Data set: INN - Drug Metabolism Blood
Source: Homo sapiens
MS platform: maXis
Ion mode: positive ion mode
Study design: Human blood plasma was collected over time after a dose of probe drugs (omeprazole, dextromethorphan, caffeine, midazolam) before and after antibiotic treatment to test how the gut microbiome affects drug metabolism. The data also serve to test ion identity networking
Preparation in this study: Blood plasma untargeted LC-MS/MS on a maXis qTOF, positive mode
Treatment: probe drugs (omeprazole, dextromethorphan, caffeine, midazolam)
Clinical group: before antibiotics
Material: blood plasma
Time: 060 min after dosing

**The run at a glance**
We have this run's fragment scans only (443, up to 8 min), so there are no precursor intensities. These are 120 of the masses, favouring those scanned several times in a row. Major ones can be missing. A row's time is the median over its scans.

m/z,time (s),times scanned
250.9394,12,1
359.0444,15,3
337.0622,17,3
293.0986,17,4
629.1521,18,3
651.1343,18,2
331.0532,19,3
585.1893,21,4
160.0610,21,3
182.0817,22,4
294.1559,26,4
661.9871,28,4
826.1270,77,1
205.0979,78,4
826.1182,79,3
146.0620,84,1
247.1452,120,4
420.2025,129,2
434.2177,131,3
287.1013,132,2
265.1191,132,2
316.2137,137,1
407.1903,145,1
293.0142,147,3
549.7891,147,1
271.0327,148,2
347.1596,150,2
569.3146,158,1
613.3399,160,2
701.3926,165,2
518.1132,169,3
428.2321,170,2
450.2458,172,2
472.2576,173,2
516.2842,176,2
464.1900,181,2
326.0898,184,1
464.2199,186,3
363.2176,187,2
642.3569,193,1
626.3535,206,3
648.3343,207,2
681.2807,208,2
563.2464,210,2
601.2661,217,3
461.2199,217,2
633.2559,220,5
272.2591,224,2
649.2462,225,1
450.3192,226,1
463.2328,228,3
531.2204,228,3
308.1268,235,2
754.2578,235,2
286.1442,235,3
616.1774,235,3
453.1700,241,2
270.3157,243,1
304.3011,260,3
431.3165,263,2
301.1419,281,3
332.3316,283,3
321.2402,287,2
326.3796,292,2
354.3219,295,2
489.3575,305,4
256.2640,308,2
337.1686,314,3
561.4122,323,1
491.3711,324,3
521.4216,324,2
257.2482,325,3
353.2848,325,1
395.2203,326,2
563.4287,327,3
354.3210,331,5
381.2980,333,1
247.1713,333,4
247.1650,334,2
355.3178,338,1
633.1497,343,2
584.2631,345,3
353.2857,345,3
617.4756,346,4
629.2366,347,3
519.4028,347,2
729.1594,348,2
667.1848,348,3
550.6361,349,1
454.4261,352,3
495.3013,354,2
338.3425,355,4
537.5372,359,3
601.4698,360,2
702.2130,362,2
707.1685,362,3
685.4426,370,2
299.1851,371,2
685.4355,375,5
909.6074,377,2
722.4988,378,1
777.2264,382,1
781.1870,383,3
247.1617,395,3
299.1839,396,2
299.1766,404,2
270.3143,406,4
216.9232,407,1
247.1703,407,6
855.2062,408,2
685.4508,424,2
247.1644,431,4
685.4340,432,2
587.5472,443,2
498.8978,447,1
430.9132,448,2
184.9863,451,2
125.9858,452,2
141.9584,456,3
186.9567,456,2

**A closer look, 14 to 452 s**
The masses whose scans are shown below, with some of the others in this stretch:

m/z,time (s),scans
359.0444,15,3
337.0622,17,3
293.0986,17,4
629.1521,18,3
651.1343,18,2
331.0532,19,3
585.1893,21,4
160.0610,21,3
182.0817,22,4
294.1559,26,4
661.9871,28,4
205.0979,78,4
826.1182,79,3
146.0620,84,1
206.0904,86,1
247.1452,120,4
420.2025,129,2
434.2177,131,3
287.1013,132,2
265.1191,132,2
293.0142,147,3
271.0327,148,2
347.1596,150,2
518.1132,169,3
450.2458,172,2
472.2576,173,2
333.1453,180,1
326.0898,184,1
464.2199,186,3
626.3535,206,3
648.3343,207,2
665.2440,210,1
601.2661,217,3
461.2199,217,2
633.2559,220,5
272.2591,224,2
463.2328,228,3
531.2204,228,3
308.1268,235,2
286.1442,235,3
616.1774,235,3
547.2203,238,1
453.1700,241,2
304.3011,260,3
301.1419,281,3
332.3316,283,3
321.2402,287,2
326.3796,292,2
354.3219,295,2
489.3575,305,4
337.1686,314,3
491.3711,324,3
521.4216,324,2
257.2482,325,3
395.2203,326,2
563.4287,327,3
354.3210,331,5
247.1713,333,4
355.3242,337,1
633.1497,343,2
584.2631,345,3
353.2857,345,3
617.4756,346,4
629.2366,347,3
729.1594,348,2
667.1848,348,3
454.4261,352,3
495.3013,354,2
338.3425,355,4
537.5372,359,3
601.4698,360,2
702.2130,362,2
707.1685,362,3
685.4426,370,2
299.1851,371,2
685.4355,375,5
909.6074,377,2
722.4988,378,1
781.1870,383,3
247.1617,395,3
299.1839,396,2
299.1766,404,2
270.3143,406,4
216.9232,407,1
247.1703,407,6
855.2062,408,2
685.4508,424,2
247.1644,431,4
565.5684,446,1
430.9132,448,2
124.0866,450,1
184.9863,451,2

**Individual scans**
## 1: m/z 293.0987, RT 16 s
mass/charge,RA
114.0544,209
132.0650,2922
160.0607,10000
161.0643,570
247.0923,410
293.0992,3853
EDTA, C10H16N2O8, [M+H]+, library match (level 2). SMILES O=C(O)CN(CCN(CC(=O)O)CC(=O)O)CC(=O)O.
Peak formulas, by exact mass: 114.0544 C5H8NO2+ | 132.0650 C5H10NO3+ | 160.0607 C6H10NO4+ | 247.0923 C9H15N2O6+ (CH2O2 lost) | 293.0992 precursor

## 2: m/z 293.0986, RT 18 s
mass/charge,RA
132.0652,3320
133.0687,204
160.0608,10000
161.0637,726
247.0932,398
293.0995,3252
EDTA, C10H16N2O8, [M+H]+, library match (level 2). SMILES C(C(=O)O)N(CCN(CC(=O)O)CC(=O)O)CC(=O)O No standard was run, so an isomer is possible. Belongs to Organic acids and derivatives / Carboxylic acids and derivatives.
Peak formulas, by exact mass: 132.0652 C5H10NO3+ | 160.0608 C6H10NO4+ | 247.0932 C9H15N2O6+ (CH2O2 lost) | 293.0995 precursor

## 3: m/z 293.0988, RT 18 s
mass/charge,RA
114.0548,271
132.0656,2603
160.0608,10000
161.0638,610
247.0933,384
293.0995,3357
C10H16N2O8, seen as [M+H]+. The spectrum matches EDTA, O=C(O)CN(CCN(CC(=O)O)CC(=O)O)CC(=O)O (MSI level 2). Class: Organic acids and derivatives > Carboxylic acids and derivatives.
Peak formulas, by exact mass: 114.0548 C5H8NO2+ | 132.0656 C5H10NO3+ | 160.0608 C6H10NO4+ | 247.0933 C9H15N2O6+ (CH2O2 lost) | 293.0995 precursor

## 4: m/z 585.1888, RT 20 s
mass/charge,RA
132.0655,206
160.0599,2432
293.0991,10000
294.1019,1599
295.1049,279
Comes out with scan 1, and the two masses fit one molecule, C10H16N2O8, as [M+H]+ there and [2M+H]+ here. That would make the ion C20H33N4O16+.
Peak formulas, by exact mass: 160.0599 C6H10NO4+

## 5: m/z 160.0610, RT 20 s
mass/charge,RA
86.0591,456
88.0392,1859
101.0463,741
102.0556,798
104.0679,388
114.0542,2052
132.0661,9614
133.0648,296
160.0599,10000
Ion formula C6H10NO4+; adduct and structure open. Possibly formed in the source. (p = 0.96).
Peak formulas, by exact mass: 86.0591 C4H8NO+ (C2H2O3 lost) | 88.0392 C3H6NO2+ (C3H4O2 lost) | 102.0556 C4H8NO2+ (C2H2O2 lost) | 114.0542 C5H8NO2+ (CH2O2 lost) | 132.0661 C5H10NO3+ (CO lost) | 160.0599 precursor

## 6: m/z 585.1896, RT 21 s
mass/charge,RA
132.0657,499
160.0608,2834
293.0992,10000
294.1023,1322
Elutes with scan 1, and together they fit one molecule, C10H16N2O8, as [M+H]+ there and [2M+H]+ here. The ion is then C20H33N4O16+.
Peak formulas, by exact mass: 132.0657 C5H10NO3+ | 160.0608 C6H10NO4+

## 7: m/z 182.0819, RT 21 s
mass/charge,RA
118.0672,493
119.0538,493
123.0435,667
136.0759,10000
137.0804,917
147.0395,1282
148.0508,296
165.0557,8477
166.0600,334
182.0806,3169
Neutral formula C9H11NO3 ([M+H]+); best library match Tyrosine, SMILES NC(Cc1ccc(O)cc1)C(=O)O. Regioisomers cannot be ruled out by MS2.
Peak formulas, by exact mass: 123.0435 C7H7O2+ (C2H5NO lost) | 136.0759 C8H10NO+ (CH2O2 lost) | 165.0557 C9H9O3+ (NH3 lost) | 182.0806 precursor

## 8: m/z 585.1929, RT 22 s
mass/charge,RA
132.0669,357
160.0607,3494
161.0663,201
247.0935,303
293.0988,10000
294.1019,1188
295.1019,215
Comes out with scan 1, and together they fit one molecule, C10H16N2O8, as [M+H]+ there and [2M+H]+ here. The ion is then C20H33N4O16+.
Peak formulas, by exact mass: 160.0607 C6H10NO4+

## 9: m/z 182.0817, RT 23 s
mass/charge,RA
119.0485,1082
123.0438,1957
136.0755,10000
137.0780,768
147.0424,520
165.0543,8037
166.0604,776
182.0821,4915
Neutral formula C9H11NO3 ([M+H]+); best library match Tyrosine, SMILES C(c1ccc(O)cc1)C(N)C(=O)O. A positional isomer or stereoisomer could give the same spectrum.
Peak formulas, by exact mass: 119.0485 C8H7O+ (CH5NO2 lost) | 123.0438 C7H7O2+ (C2H5NO lost) | 136.0755 C8H10NO+ (CH2O2 lost) | 147.0424 C9H7O2+ (H2O + NH3 lost) | 165.0543 C9H9O3+ (NH3 lost) | 182.0821 precursor

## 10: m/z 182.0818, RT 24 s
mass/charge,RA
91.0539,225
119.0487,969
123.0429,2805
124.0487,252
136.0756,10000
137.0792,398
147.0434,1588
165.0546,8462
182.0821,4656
Putatively Tyrosine (C9H11NO3, [M+H]+): NC(Cc1ccc(O)cc1)C(=O)O A positional isomer or stereoisomer could give the same spectrum. (Organic acids and derivatives > Carboxylic acids and derivatives).
Peak formulas, by exact mass: 119.0487 C8H7O+ (CH5NO2 lost) | 123.0429 C7H7O2+ (C2H5NO lost) | 136.0756 C8H10NO+ (CH2O2 lost) | 147.0434 C9H7O2+ (H2O + NH3 lost) | 165.0546 C9H9O3+ (NH3 lost) | 182.0821 precursor

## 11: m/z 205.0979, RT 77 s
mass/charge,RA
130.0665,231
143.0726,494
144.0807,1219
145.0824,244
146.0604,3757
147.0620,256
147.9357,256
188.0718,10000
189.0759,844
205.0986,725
Ion formula C11H13N2O2+; adduct and structure open. (p = 1.00). Likely class: Indoles and derivatives.
Peak formulas, by exact mass: 144.0807 C10H10N+ (CH3NO2 lost) | 146.0604 C9H8NO+ (C2H5NO lost) | 188.0718 C11H10NO2+ (NH3 lost) | 205.0986 precursor

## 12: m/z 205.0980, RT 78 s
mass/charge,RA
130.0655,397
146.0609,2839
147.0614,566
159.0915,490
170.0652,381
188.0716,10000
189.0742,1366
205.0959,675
Ion formula C11H13N2O2+; adduct and structure open. (p = 1.00). Likely class: Indoles and derivatives.
Peak formulas, by exact mass: 146.0609 C9H8NO+ (C2H5NO lost) | 159.0915 C10H11N2+ (CH2O2 lost) | 188.0716 C11H10NO2+ (NH3 lost) | 205.0959 precursor

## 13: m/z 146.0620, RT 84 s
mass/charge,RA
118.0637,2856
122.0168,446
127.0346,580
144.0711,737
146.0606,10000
Ion formula C9H8NO+; adduct and structure open. A better scan would help confirm this. (p = 0.91).
Peak formulas, by exact mass: 118.0637 C8H8N+ (CO lost) | 146.0606 precursor

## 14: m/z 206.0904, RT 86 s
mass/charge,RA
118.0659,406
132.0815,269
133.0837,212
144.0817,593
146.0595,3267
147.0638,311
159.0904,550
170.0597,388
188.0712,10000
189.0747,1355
Best ion formula, uncertain: C10H12N3O2+. This ion alone may not settle the call. Much of the strong signal is not assigned to this ion.

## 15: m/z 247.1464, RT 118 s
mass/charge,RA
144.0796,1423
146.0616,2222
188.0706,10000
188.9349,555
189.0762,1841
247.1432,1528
Ion formula C14H19N2O2+; adduct and structure open. (p = 1.00). Likely class: Carboxylic acids and derivatives.
Peak formulas, by exact mass: 144.0796 C10H10N+ | 146.0616 C9H8NO+ | 188.0706 C11H10NO2+ (C3H9N lost) | 247.1432 precursor

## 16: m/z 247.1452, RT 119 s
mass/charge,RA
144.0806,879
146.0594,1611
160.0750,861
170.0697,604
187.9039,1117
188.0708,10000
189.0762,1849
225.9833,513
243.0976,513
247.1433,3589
Ion formula C14H19N2O2+; adduct and structure open. (p = 1.00). Likely class: Carboxylic acids and derivatives.
Peak formulas, by exact mass: 144.0806 C10H10N+ | 146.0594 C9H8NO+ | 160.0750 C10H10NO+ (C4H9NO lost) | 188.0708 C11H10NO2+ (C3H9N lost) | 247.1433 precursor

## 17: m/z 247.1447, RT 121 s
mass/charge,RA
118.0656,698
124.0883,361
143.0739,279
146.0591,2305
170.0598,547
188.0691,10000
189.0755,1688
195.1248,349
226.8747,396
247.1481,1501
Ion formula C14H19N2O2+; adduct and structure open. (p = 0.99).
Peak formulas, by exact mass: 118.0656 C8H8N+ | 146.0591 C9H8NO+ | 170.0598 C11H8NO+ | 188.0691 C11H10NO2+ (C3H9N lost)

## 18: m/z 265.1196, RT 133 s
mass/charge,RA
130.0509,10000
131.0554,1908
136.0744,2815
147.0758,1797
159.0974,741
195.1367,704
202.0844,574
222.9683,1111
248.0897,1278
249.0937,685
C13H16N2O4, seen as [M+H]+; assigned to Phenylacetylglutamine, NC(=O)CCC(NC(=O)Cc1ccccc1)C(=O)O. (p = 0.92). Likely class: Carboxylic acids and derivatives.
Chance of each structure for C13H16N2O4 [M+H]+: 0.92 Phenylacetylglutamine, NC(=O)CCC(NC(=O)Cc1ccccc1)C(=O)O | 0.08 something else
Peak formulas, by exact mass: 130.0509 C5H8NO3+ | 136.0744 C8H10NO+ | 147.0758 C5H11N2O3+ | 202.0844 C12H12NO2+ (CH5NO2 lost) | 248.0897 C13H14NO4+ (NH3 lost)

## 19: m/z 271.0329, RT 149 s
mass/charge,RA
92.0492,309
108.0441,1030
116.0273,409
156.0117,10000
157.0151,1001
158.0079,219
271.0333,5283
Neutral formula C9H10N4O2S2 ([M+H]+); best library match sulfamethizole, SMILES Cc1nnc(NS(=O)(=O)c2ccc(N)cc2)s1. Class: Benzenoids / Benzene and substituted derivatives.
Peak formulas, by exact mass: 92.0492 C6H6N+ | 108.0441 C6H6NO+ | 116.0273 C3H6N3S+ | 156.0117 C6H6NO2S+ | 158.0079 C6H8NS2+ | 271.0333 precursor

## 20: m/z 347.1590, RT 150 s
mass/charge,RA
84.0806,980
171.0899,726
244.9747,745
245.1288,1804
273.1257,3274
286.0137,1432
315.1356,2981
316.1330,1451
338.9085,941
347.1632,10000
Ion formula C18H23N2O5+; adduct and structure open. A better scan would help confirm this.

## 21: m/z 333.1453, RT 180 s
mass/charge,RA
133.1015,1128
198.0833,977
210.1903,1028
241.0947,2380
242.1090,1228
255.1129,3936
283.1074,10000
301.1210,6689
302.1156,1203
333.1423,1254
Likely formula C17H20N2O5 ([M+H]+, ion C17H21N2O5+). A better scan would help confirm this. (p = 0.87).
Peak formulas, by exact mass: 133.1015 C10H13+ | 255.1129 C15H15N2O2+ (C2H6O3 lost) | 283.1074 C16H15N2O3+ | 301.1210 C16H17N2O4+ (CH4O lost) | 333.1423 precursor

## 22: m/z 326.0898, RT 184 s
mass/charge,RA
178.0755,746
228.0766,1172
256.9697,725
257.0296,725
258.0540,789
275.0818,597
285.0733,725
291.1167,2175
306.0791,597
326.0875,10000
[M+H]+ of C18H13ClFN3; probably Midazolam, Cc1ncc2n1-c1ccc(Cl)cc1C(c1ccccc1F)=NC2 or a near isomer. A better scan would help confirm this. (p = 0.78).
Chance of each structure for C18H13ClFN3 [M+H]+: 0.45 Midazolam, Cc1ncc2n1-c1ccc(Cl)cc1C(c1ccccc1F)=NC2 | 0.55 something else
Peak formulas, by exact mass: 178.0755 C9H9FN3+ | 257.0296 C14H7ClFN2+ (C4H7N lost) | 306.0791 C18H13ClN3+ (HF lost) | 326.0875 precursor

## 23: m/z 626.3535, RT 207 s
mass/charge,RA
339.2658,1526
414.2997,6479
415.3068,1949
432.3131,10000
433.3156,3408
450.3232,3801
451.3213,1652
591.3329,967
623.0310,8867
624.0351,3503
Likely formula C32H51NO11 ([M+H]+, ion C32H52NO11+). (p = 0.92). Likely class: Steroids and steroid derivatives.
Chance of each structure for C32H51NO11 [M+H]+: 0.23 Glycochenodeoxycholic acid 3-glucuronide, CC(CCC(=O)NCC(=O)O)C1CCC2C3C(O)CC4CC(OC5OC(C(=O)O)C(O)C(O)C5O)CCC4(C)C3CCC12C | 0.08 CC(CCC(=O)NCC(=O)O)C1CCC2C3CCC4CC(OC5OC(C(=O)O)C(O)C(O)C5O)CCC4(C)C3CC(O)C12C (in silico) | 0.69 something else
Peak formulas, by exact mass: 339.2658 C24H35O+ | 414.2997 C26H40NO3+ | 415.3068 C23H43O6+ | 432.3131 C26H42NO4+ | 450.3232 C26H44NO5+

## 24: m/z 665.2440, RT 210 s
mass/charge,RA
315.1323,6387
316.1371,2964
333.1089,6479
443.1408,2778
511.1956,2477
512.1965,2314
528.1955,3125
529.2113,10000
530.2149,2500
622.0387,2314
Candidate ion formulas, none certain: C32H41O15+, score 0.33.

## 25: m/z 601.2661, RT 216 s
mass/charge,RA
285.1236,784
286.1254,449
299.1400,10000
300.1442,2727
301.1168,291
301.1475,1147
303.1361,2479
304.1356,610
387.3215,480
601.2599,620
Likely formula C33H36N4O7 ([M+H]+, ion C33H37N4O7+). (p = 0.92). Likely class: Tetrapyrroles and derivatives.
Peak formulas, by exact mass: 285.1236 C16H17N2O3+ | 601.2599 precursor

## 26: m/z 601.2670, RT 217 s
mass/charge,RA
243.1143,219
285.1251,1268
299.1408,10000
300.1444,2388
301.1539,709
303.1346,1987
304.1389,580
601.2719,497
Ion formula C33H37N4O7+; adduct and structure open. (p = 0.95)

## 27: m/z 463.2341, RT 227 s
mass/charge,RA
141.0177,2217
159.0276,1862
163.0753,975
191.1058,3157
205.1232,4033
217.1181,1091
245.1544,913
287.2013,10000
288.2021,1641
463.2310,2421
Ion formula C25H35O8+; adduct and structure open. (p = 0.97).
Peak formulas, by exact mass: 141.0177 C6H5O4+ | 159.0276 C6H7O5+ | 163.0753 C10H11O2+ | 191.1058 C12H15O2+ | 205.1232 C13H17O2+ | 245.1544 C16H21O2+ | 287.2013 C19H27O2+ | 463.2310 precursor

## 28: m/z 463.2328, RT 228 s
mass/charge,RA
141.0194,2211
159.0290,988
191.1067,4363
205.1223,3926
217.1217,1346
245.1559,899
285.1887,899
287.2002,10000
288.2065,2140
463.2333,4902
Ion formula C25H35O8+; adduct and structure open. (p = 0.98).
Peak formulas, by exact mass: 141.0194 C6H5O4+ | 159.0290 C6H7O5+ | 191.1067 C12H15O2+ | 205.1223 C13H17O2+ | 217.1217 C14H17O2+ | 245.1559 C16H21O2+ | 287.2002 C19H27O2+ | 463.2333 precursor

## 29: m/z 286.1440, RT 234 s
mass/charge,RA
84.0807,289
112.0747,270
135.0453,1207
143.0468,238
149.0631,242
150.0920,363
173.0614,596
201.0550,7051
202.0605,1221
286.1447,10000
[M+H]+ of C17H19NO3. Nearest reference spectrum Piperine, O=C(C=CC=Cc1ccc2c(c1)OCO2)N1CCCCC1; the fit is partial, so an isomer is as likely.
Peak formulas, by exact mass: 84.0807 C5H10N+ | 112.0747 C6H10NO+ | 135.0453 C8H7O2+ | 150.0920 C9H12NO+ | 173.0614 C11H9O2+ | 201.0550 C12H9O3+ (C5H11N lost) | 286.1447 precursor

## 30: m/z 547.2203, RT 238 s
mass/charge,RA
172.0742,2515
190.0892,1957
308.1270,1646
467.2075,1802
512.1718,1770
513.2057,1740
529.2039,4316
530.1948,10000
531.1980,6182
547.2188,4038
Losses from the precursor: NH3 to 530.1948.

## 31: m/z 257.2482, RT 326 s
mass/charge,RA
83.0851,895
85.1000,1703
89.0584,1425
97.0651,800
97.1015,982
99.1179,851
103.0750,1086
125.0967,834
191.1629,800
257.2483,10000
Ion formula C16H33O2+; adduct and structure open. (p = 0.99). Likely class: Fatty Acyls.
Peak formulas, by exact mass: 83.0851 C6H11+ | 85.1000 C6H13+ | 97.0651 C6H9O+ | 97.1015 C7H13+ | 99.1179 C7H15+ | 103.0750 C5H11O2+ | 125.0967 C8H13O+ | 257.2483 precursor

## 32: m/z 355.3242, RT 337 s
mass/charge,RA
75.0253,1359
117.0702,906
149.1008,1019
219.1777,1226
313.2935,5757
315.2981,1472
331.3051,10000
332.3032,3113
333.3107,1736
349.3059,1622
No annotation.

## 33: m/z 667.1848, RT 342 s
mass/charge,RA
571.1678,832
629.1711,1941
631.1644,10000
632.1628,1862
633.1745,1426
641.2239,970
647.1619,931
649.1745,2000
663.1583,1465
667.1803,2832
Ion C24H30F3N6O13+; neutral C24H29F3N6O13, RDBE 12; structure open.
Peak formulas, by exact mass: 631.1644 C24H26F3N6O11+ (2 H2O lost) | 632.1628 C24H28F2N5O13+ (H2FN lost) | 649.1745 C24H28F3N6O12+ (H2O lost) | 667.1803 precursor

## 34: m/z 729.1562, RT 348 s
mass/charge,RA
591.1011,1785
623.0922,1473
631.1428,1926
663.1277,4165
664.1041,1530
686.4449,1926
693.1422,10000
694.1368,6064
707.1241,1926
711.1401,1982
Losses from the precursor: H2O to 711.1401.

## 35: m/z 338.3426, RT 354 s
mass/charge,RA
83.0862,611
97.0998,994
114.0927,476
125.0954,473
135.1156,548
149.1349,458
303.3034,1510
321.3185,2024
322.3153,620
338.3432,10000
Likely formula C22H43NO ([M+H]+, ion C22H44NO+). (p = 0.95). Likely class: Fatty Acyls.
Peak formulas, by exact mass: 83.0862 C6H11+ | 97.0998 C7H13+ | 114.0927 C6H12NO+ | 125.0954 C8H13O+ | 135.1156 C10H15+ | 303.3034 C22H39+ (H2O + NH3 lost) | 321.3185 C22H41O+ (NH3 lost) | 338.3432 precursor

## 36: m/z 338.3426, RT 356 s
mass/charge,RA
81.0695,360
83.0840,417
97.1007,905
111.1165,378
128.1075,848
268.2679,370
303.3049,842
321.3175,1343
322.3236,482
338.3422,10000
Likely formula C22H43NO ([M+H]+, ion C22H44NO+). (p = 0.95). Likely class: Fatty Acyls.
Peak formulas, by exact mass: 81.0695 C6H9+ | 83.0840 C6H11+ | 97.1007 C7H13+ | 111.1165 C8H15+ | 128.1075 C7H14NO+ | 303.3049 C22H39+ (H2O + NH3 lost) | 321.3175 C22H41O+ (NH3 lost) | 338.3422 precursor

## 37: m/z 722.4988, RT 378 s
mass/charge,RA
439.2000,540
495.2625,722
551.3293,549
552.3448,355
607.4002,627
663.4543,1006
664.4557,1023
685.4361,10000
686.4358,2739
Candidate ion formulas, none certain: C37H73NO10P+, score 0.08.

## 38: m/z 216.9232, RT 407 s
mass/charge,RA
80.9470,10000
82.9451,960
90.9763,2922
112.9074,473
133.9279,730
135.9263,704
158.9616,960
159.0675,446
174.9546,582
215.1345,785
Probably not a sample metabolite as such: salt cluster ion, C2O2ClF3Na3+. A better scan would help confirm this. (p = 0.94)

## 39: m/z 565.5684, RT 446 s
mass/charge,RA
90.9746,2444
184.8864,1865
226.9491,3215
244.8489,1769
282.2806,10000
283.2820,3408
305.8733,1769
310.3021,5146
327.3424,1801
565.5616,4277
Ion formula C36H73N2O2+; adduct and structure open. A better scan would help confirm this. Much of the strong signal is not assigned to this ion.

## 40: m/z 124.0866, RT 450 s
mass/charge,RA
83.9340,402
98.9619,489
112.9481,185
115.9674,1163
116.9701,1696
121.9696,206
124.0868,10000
Likely inorganic or metal-containing ion. (p = 0.80)

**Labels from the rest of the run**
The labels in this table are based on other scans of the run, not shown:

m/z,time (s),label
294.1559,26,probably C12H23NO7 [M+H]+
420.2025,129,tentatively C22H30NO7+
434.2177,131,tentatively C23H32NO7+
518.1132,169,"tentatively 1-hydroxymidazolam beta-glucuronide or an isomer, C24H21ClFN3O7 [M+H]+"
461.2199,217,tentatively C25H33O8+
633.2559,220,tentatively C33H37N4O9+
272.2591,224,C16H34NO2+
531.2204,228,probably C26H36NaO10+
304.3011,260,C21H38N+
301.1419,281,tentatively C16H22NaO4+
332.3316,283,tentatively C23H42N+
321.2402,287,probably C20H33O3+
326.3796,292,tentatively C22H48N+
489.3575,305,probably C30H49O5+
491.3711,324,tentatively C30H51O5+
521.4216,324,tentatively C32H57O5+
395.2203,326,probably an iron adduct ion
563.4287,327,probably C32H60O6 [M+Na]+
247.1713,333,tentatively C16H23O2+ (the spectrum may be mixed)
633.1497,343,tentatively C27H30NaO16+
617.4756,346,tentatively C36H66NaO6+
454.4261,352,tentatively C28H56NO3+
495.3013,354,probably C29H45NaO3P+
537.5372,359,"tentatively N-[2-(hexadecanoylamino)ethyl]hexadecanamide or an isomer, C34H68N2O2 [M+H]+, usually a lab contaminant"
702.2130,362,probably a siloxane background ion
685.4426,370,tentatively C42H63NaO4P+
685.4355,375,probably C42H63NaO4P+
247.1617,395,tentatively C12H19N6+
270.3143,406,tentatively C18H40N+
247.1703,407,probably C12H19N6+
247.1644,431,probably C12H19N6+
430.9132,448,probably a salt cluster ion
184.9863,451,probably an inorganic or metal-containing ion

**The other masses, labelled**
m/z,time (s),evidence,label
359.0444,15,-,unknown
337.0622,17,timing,"probably [M+2Na-H]+ of the molecule that gives 293.0986 (putatively EDTA), usually a lab contaminant"
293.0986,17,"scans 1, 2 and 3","putatively EDTA, C10H16N2O8 [M+H]+, usually a lab contaminant"
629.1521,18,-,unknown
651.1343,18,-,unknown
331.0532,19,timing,"probably [M+K]+ of the molecule that gives 293.0986 (putatively EDTA), usually a lab contaminant"
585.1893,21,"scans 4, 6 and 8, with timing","probably [2M+H]+ of the molecule that gives 293.0986 (putatively EDTA), usually a lab contaminant"
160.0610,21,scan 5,C6H10NO4+
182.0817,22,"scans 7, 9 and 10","putatively Tyrosine, C9H11NO3 [M+H]+"
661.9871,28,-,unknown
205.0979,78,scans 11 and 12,C11H13N2O2+
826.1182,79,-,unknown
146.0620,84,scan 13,probably C9H8NO+
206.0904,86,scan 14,tentatively C10H12N3O2+ (the spectrum may be mixed)
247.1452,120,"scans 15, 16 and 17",C14H19N2O2+
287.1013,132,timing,probably [M+Na]+ of the molecule that gives 265.1191 (Phenylacetylglutamine)
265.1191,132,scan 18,"Phenylacetylglutamine, C13H16N2O4 [M+H]+"
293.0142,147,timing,"probably [M+Na]+ of the molecule that gives 271.0327 (putatively sulfamethizole), often an added standard"
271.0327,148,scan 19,"putatively sulfamethizole, C9H10N4O2S2 [M+H]+, often an added standard"
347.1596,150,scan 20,probably C18H23N2O5+
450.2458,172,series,"probably a PEG-type polymer or detergent, one of a series with steps of C2H4O"
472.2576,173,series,"probably a PEG-type polymer or detergent, one of a series with steps of C2H4O"
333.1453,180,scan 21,probably C17H20N2O5 [M+H]+
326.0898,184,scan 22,"likely Midazolam or an isomer, C18H13ClFN3 [M+H]+"
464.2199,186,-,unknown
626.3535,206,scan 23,probably C32H51NO11 [M+H]+
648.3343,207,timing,probably [M+Na]+ of the molecule that gives 626.3535 (C32H51NO11)
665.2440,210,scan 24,unknown
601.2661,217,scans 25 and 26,probably C33H36N4O7 [M+H]+
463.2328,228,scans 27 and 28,C25H35O8+
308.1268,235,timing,probably [M+Na]+ of the molecule that gives 286.1442 (tentatively Piperine or an isomer)
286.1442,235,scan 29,"tentatively Piperine or an isomer, C17H19NO3 [M+H]+"
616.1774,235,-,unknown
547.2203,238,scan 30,unknown
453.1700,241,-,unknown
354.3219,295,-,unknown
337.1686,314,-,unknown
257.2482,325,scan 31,C16H33O2+
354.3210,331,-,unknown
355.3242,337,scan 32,unknown
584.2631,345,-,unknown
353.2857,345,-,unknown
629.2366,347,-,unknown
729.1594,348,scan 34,unknown
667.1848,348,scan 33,C24H30F3N6O13+
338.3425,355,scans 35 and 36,probably C22H43NO [M+H]+
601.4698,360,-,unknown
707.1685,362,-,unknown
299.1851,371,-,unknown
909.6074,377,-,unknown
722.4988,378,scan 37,unknown
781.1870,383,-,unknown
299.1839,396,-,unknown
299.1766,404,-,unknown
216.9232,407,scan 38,probably a salt cluster ion
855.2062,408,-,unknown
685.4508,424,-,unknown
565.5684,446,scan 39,probably C36H73N2O2+ (the spectrum may be mixed)
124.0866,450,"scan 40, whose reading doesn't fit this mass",unknown

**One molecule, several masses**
- At 17 s, 4 masses probably come from one molecule, putatively EDTA (C10H16N2O8), usually a lab contaminant: 293.0986 [M+H]+, 331.0532 [M+K]+, 337.0622 [M+2Na-H]+ and 585.1893 [2M+H]+.
- At 132 s, 2 masses probably come from one molecule, Phenylacetylglutamine (C13H16N2O4): 265.1191 [M+H]+ and 287.1013 [M+Na]+.
- At 148 s, 2 masses probably come from one molecule, putatively sulfamethizole (C9H10N4O2S2), often an added standard: 271.0327 [M+H]+ and 293.0142 [M+Na]+.
- At 206 s, 2 masses probably come from one molecule, C32H51NO11: 626.3535 [M+H]+ and 648.3343 [M+Na]+.
- At 235 s, 2 masses probably come from one molecule, tentatively Piperine or an isomer (C17H19NO3): 286.1442 [M+H]+ and 308.1268 [M+Na]+.